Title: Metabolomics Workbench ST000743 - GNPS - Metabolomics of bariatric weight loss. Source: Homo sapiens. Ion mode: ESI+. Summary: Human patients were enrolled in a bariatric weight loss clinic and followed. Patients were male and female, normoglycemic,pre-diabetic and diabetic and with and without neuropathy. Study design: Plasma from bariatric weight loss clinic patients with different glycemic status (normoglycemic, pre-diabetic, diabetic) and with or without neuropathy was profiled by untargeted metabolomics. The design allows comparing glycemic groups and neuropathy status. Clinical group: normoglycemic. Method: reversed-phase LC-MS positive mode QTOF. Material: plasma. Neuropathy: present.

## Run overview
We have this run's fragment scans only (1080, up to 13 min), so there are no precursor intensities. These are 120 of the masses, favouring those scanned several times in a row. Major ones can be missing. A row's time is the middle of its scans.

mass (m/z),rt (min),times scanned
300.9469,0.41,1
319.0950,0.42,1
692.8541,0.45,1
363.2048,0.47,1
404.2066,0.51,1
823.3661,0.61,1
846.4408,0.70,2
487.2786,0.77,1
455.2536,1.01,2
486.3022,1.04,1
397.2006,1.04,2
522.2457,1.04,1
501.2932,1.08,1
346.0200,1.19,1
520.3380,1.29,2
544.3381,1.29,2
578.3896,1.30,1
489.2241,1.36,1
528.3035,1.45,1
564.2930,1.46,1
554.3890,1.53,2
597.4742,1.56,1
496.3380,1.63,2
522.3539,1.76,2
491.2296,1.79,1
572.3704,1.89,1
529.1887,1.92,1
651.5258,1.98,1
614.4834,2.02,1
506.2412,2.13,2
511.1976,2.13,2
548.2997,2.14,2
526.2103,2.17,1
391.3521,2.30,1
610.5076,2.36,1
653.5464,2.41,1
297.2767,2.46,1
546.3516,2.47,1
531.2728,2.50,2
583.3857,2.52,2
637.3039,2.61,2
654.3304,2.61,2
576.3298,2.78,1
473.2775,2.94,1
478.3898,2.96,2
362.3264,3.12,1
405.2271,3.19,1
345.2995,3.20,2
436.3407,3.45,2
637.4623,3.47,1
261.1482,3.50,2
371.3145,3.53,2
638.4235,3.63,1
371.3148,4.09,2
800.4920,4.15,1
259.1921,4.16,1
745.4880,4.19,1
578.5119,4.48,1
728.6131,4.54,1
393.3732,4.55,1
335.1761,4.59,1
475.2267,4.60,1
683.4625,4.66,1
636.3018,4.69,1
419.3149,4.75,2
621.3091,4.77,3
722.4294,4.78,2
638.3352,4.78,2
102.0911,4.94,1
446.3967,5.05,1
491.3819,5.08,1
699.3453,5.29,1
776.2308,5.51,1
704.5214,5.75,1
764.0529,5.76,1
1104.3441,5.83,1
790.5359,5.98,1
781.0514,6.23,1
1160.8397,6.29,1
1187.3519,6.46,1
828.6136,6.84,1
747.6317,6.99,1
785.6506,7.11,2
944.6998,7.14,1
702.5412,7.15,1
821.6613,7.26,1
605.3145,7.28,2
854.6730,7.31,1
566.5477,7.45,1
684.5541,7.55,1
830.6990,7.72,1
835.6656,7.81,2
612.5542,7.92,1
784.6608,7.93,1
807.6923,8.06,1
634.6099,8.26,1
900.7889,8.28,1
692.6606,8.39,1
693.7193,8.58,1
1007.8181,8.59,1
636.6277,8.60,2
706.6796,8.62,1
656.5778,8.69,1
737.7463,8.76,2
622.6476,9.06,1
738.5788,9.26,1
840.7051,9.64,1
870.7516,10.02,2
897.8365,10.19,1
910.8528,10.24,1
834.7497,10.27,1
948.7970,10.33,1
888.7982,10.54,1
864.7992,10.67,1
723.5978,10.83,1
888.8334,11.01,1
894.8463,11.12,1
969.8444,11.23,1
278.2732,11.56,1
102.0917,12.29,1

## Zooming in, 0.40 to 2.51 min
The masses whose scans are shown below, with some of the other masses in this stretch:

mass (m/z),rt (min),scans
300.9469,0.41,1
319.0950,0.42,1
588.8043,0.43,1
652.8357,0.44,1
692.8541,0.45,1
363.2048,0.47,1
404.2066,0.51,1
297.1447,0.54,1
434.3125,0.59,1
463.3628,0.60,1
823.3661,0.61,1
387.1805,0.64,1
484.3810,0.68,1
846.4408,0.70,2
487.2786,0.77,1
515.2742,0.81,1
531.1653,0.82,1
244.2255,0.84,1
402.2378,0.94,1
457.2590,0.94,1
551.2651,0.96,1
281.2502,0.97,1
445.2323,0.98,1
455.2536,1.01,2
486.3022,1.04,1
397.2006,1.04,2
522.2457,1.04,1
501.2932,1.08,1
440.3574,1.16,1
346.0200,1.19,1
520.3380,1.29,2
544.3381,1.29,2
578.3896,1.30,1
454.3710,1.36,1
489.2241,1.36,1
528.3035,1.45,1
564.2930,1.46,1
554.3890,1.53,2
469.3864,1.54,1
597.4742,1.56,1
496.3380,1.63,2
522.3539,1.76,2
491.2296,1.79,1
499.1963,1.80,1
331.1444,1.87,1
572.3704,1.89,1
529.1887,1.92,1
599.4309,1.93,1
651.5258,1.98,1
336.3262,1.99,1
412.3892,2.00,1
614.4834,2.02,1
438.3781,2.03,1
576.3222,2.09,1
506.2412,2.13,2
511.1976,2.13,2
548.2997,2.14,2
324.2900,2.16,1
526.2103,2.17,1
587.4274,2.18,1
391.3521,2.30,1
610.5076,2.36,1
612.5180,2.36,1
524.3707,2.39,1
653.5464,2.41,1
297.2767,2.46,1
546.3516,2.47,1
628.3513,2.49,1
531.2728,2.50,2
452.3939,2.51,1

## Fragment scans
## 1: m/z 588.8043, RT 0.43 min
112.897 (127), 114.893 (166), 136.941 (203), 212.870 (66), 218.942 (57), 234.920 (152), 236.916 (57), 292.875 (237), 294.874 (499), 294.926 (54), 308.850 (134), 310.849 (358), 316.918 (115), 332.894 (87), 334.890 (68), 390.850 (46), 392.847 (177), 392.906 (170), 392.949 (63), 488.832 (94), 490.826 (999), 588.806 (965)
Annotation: Likely inorganic or metal-containing ion.

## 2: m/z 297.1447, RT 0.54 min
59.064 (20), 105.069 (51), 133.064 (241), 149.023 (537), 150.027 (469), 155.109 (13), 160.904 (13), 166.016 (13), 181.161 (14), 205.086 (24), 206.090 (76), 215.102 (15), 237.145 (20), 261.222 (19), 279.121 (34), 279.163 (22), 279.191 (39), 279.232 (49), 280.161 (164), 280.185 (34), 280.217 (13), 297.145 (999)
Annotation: Fragments with one fitting formula: 105.069 C8H9+. Candidate ion formulas, none certain: C14H21N2O5+, score 0.13. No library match.

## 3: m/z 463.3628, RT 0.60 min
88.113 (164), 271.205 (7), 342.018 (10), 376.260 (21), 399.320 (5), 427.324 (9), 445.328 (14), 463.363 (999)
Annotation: Fragments with one fitting formula: 88.113 C5H14N+. Candidate ion formulas, none certain: C26H47N4O3+, score 0.28. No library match.

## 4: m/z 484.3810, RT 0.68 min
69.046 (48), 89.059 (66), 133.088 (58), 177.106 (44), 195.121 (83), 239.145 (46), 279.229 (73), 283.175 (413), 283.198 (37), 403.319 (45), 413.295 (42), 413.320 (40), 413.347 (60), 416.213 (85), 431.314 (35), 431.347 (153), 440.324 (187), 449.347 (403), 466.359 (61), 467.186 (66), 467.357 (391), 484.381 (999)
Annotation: Mass differences fit NH3 to 467.357, H2O + NH3 to 449.347. Fragments with one fitting formula: 89.059 C4H9O2+. Formula: undetermined. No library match.

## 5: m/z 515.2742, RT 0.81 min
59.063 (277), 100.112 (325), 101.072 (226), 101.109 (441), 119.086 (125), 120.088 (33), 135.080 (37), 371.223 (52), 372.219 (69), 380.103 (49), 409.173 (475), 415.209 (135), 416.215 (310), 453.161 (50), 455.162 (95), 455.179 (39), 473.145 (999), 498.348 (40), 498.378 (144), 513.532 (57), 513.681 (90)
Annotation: Fragments with one fitting formula: 119.086 C9H11+, 101.072 C4H9N2O+, 100.112 C6H14N+. Formula: undetermined. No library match.

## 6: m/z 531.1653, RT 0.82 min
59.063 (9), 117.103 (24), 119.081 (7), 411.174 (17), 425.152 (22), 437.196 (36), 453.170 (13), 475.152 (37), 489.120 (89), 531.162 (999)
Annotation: Mass differences fit C3H6 to 489.120. Fragments with one fitting formula: 119.081 C4H11N2O2+. Formula: undetermined. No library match.

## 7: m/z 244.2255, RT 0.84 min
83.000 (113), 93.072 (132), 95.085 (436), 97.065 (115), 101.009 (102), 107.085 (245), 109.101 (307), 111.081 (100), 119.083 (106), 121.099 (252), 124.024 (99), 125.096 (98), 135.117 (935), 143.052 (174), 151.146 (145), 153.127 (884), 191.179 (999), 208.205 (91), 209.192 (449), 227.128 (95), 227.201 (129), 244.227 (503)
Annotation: Candidate ion formulas, none certain: C14H30NO2+, score 0.22. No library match.

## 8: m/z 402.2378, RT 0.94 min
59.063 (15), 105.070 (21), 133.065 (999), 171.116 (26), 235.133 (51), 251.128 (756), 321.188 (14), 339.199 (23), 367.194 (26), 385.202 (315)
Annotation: Candidate ion formulas, none certain: C22H32N3O4+, score 0.28. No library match.

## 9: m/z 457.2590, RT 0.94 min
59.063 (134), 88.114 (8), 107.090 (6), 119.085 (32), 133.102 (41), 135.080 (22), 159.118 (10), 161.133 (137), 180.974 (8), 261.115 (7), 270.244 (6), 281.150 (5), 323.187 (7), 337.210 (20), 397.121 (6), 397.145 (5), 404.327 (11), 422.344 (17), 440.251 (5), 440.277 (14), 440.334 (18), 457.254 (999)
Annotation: Fragments with one fitting formula: 161.133 C12H17+, 159.118 C12H15+, 133.102 C10H13+, 119.085 C9H11+. Formula: undetermined. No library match.

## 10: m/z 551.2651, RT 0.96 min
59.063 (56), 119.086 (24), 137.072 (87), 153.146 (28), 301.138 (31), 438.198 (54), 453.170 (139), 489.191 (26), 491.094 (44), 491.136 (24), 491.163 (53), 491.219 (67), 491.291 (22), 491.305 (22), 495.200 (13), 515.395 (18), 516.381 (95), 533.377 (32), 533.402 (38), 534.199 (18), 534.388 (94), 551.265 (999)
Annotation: Fragments with one fitting formula: 119.086 C9H11+. Formula: undetermined. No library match.

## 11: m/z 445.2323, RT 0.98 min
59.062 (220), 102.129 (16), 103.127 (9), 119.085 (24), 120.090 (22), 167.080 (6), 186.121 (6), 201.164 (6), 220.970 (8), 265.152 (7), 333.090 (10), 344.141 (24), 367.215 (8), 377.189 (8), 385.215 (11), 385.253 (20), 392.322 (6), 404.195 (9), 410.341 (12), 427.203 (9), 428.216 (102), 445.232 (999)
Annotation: Fragments with one fitting formula: 119.085 C9H11+, 102.129 C6H16N+. Formula: undetermined. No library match.

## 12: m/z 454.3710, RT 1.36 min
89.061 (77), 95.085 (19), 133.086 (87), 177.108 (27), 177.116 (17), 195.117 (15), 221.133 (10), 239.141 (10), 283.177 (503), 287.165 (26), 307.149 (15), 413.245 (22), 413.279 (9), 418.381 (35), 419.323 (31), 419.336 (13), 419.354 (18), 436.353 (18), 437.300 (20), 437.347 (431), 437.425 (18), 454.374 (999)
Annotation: Tentatively CCCCCCCCCCCOCCOCCOCCOCCOCCOCCO or a related isomer (C23H48O7, [M+NH4]+). Class: Organooxygen compounds.
Fragment ions:
  454.374: C23H52NO7+ precursor
  437.347: C23H49O7+ (NH3 lost)
  283.177: C12H27O7+ (C11H25N lost)
  133.086: C6H13O3+
Chance of each structure for C23H48O7 [M+NH4]+:
  CCCCCCCCCCCOCCOCCOCCOCCOCCOCCO 0.39
  CCCCCCCCCC(C)OCCOCCOCCOCCOCCOCCO (in silico) 0.03
  other 0.58

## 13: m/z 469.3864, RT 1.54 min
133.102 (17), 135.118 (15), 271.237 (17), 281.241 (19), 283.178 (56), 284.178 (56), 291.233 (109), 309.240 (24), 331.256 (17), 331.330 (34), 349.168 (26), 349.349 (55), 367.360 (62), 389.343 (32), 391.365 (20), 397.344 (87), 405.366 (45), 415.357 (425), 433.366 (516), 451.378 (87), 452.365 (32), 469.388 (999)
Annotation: Ion C28H53O5+, likely [M+H]+ of C28H52O5; structure open.
Fragment ions:
  469.388: C28H53O5+ precursor
  451.378: C28H51O4+ (H2O lost)
  433.366: C28H49O3+ (2 H2O lost)
  415.357: C28H47O2+ (3 H2O lost)
  397.344: C28H45O+
  389.343: C26H45O2+
  349.349: C24H45O+ (C4H8O4 lost)

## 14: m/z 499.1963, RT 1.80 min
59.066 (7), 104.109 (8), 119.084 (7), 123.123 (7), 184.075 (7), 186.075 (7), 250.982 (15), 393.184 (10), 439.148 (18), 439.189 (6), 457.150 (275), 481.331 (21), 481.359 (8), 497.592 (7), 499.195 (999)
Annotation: Ion formula probably C22H38NaO7P2+. This ion alone may not settle the call.
Fragment ions:
  499.195: C22H38NaO7P2+ precursor
  457.150: C19H32NaO7P2+ (C3H6 lost)

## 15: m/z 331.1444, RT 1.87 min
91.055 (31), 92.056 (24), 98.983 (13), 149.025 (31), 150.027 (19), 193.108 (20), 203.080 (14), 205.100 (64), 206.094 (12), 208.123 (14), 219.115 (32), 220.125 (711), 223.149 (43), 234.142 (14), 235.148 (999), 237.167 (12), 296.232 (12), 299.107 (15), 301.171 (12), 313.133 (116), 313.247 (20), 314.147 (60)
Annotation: Candidate ion formulas, none certain: C18H20FN2O3+, score 0.70. The first would be C18H19FN2O3 as [M+H]+. Assuming C18H20FN2O3+: fragment formulas: 313.133 C18H18FN2O2+, 235.148 C15H20FO+, 205.100 C16H13+. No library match.

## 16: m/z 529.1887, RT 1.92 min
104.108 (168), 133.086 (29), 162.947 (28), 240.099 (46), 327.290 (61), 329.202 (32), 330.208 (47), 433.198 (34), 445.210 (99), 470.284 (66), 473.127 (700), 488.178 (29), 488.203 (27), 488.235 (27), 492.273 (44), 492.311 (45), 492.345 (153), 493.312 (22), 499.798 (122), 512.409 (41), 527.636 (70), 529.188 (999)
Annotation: Mass differences fit C4H8 to 473.127. Fragments with one fitting formula: 104.108 C5H14NO+. Formula: undetermined. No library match.

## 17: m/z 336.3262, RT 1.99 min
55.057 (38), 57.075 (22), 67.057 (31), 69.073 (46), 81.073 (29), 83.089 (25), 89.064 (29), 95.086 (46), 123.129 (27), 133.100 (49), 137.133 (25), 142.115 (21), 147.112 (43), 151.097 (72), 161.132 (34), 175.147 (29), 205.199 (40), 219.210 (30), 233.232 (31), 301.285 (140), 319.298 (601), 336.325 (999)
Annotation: Ion formula probably C22H42NO+.
Fragment ions:
  336.325: C22H42NO+ precursor
  319.298: C22H39O+ (NH3 lost)
  219.210: C16H27+ (C6H15NO lost)
  175.147: C13H19+
  161.132: C12H17+
  137.133: C10H17+ (C12H25NO lost)
  95.086: C7H11+

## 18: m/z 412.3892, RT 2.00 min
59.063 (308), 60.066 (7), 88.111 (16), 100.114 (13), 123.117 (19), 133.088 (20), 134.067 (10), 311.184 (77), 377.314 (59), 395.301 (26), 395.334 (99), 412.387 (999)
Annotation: Fragments with one fitting formula: 123.117 C9H15+, 88.111 C5H14N+. Formula: undetermined. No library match.

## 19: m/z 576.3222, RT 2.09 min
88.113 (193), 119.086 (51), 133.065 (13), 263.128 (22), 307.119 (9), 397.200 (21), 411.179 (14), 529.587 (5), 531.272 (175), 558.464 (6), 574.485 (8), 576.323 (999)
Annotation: Fragments with one fitting formula: 119.086 C9H11+, 88.113 C5H14N+. Formula: undetermined. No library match.

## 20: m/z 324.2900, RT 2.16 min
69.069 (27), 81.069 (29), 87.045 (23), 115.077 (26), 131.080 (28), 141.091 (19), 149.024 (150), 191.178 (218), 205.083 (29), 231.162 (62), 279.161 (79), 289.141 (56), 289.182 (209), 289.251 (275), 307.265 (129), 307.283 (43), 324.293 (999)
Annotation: Mass differences fit NH3 to 307.265. Fragments with one fitting formula: 87.045 C4H7O2+. Formula: undetermined. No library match.

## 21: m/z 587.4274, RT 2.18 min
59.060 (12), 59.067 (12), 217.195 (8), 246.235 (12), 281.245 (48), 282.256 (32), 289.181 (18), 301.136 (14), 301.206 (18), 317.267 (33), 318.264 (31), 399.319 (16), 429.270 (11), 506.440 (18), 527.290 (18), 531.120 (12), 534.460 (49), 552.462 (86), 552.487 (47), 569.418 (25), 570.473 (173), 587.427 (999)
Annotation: Mass differences fit H2O to 569.418. Fragments with one fitting formula: 59.060 C2H7N2+. Formula: undetermined. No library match.

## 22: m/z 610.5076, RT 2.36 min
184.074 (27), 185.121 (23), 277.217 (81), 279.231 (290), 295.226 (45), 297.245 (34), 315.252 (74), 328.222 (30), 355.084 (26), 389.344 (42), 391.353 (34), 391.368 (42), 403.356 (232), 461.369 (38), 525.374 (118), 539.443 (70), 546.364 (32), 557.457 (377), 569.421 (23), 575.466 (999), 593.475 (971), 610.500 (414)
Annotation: Ion C36H68NO6+, likely [M+NH4]+ of C36H64O6; structure open.
Fragment ions:
  610.500: C36H68NO6+ precursor
  593.475: C36H65O6+ (NH3 lost)
  575.466: C36H63O5+ (H2O + NH3 lost)
  557.457: C36H61O4+ (2 H2O + NH3 lost)
  539.443: C36H59O3+
  403.356: C27H47O2+
  389.344: C26H45O2+
  315.252: C18H35O4+
  295.226: C18H31O3+
  279.231: C18H31O2+
  277.217: C18H29O2+

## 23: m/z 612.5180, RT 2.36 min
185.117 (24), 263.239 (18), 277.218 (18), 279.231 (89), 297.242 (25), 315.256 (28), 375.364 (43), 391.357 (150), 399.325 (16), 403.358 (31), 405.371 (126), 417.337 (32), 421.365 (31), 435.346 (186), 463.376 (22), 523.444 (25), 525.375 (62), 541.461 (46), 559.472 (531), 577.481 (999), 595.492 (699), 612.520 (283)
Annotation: Ion C36H70NO6+, likely [M+NH4]+ of C36H66O6; structure open.
Fragment ions:
  612.520: C36H70NO6+ precursor
  595.492: C36H67O6+ (NH3 lost)
  577.481: C36H65O5+ (H2O + NH3 lost)
  559.472: C36H63O4+ (2 H2O + NH3 lost)
  541.461: C36H61O3+
  405.371: C27H49O2+
  391.357: C26H47O2+
  375.364: C26H47O+
  279.231: C18H31O2+

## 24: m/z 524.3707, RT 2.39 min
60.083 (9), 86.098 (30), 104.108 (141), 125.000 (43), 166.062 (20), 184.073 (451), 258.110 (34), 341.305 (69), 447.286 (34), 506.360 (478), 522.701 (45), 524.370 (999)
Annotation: LPC 18:0, C26H54NO7P, [M+H]+; lysophosphatidylcholine by its class-specific fragments. Branching and the place of the chain on the backbone are not determined.
Fragment ions:
  524.370: C26H55NO7P+ precursor
  506.360: C26H53NO6P+ (H2O lost)
  447.286: C23H44O6P+
  341.305: C21H41O3+ (C5H14NO4P lost)
  258.110: C8H21NO6P+
  184.073: C5H15NO4P+
  166.062: C5H13NO3P+
  125.000: C2H6O4P+
  104.108: C5H14NO+

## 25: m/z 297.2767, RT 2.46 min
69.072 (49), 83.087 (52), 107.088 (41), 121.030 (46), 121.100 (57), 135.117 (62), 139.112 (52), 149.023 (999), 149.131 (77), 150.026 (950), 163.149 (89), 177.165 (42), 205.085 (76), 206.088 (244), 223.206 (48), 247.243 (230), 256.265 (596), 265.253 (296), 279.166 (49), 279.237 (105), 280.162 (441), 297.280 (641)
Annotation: Formula: undetermined. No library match.

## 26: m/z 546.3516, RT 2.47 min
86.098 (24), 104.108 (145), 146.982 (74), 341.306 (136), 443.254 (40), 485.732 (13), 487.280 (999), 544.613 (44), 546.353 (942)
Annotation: Elutes with scan 24, and the two masses fit one molecule, C26H54NO7P, as [M+H]+ there and [M+Na]+ here. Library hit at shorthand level: LPC 18:0 | C26H54NO7P | [M+Na]+. Compound class: lysophosphatidylcholine.
Fragment ions:
  546.353: C26H54NNaO7P+ precursor
  487.280: C23H45NaO7P+ (C3H9N lost)
  443.254: C21H41NaO6P+ (C5H13NO lost)
  341.306: C21H41O3+
  146.982: C2H5NaO4P+

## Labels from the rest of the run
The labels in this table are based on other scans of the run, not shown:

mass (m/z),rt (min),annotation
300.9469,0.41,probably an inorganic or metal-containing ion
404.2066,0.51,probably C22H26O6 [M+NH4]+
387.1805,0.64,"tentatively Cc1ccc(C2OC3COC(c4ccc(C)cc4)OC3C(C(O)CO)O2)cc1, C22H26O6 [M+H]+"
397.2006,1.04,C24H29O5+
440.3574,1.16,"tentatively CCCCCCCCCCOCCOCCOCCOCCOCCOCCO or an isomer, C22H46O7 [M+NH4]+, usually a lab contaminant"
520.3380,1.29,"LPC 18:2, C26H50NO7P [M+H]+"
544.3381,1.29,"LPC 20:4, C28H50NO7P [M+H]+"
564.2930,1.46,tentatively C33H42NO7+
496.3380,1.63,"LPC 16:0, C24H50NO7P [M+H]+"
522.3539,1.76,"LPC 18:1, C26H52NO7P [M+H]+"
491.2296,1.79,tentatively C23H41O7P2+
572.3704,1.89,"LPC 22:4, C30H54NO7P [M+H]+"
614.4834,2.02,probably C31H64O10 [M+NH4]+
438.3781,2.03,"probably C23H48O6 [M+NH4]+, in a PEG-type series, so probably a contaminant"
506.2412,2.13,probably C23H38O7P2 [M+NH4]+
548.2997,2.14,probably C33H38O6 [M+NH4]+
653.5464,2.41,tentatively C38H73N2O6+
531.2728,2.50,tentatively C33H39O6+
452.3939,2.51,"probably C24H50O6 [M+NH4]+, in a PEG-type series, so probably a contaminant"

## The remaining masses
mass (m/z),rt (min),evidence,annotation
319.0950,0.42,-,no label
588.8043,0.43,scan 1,probably an inorganic or metal-containing ion
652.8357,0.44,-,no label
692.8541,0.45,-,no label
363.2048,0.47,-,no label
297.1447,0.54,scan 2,no label
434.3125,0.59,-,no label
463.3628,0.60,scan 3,no label
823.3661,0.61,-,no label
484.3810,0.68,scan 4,no label
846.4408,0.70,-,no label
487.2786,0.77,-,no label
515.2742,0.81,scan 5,no label
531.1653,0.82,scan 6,no label
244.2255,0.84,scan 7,no label
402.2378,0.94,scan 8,no label
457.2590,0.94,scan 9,no label
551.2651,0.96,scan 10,no label
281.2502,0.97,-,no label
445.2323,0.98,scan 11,no label
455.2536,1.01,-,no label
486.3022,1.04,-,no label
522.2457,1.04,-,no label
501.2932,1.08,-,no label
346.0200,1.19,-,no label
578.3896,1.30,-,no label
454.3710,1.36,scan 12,"tentatively CCCCCCCCCCCOCCOCCOCCOCCOCCOCCO or an isomer, C23H48O7 [M+NH4]+, usually a lab contaminant"
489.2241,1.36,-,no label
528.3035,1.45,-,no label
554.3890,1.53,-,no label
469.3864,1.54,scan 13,probably C28H52O5 [M+H]+
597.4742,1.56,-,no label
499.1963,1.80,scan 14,tentatively C22H38NaO7P2+
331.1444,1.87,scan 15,no label
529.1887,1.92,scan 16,no label
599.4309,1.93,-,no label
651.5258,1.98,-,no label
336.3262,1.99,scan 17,tentatively C22H42NO+
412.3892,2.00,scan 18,no label
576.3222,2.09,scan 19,no label
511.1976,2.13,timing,probably [M+Na]+ of the molecule that gives 506.2412 (C23H38O7P2)
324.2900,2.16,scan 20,no label
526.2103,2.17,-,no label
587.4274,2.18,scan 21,no label
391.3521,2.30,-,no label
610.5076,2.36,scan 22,probably C36H64O6 [M+NH4]+
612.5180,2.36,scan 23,probably C36H66O6 [M+NH4]+
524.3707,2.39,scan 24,"LPC 18:0, C26H54NO7P [M+H]+"
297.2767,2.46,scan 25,no label
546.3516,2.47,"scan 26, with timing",probably [M+Na]+ of the molecule that gives 524.3707 (LPC 18:0)
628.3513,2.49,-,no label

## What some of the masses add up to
- At 2.13 min, 2 masses probably come from one molecule, C23H38O7P2: 506.2412 [M+NH4]+ and 511.1976 [M+Na]+.
- At 2.39 min, 2 masses probably come from one molecule, LPC 18:0 (C26H54NO7P): 524.3707 [M+H]+ and 546.3516 [M+Na]+.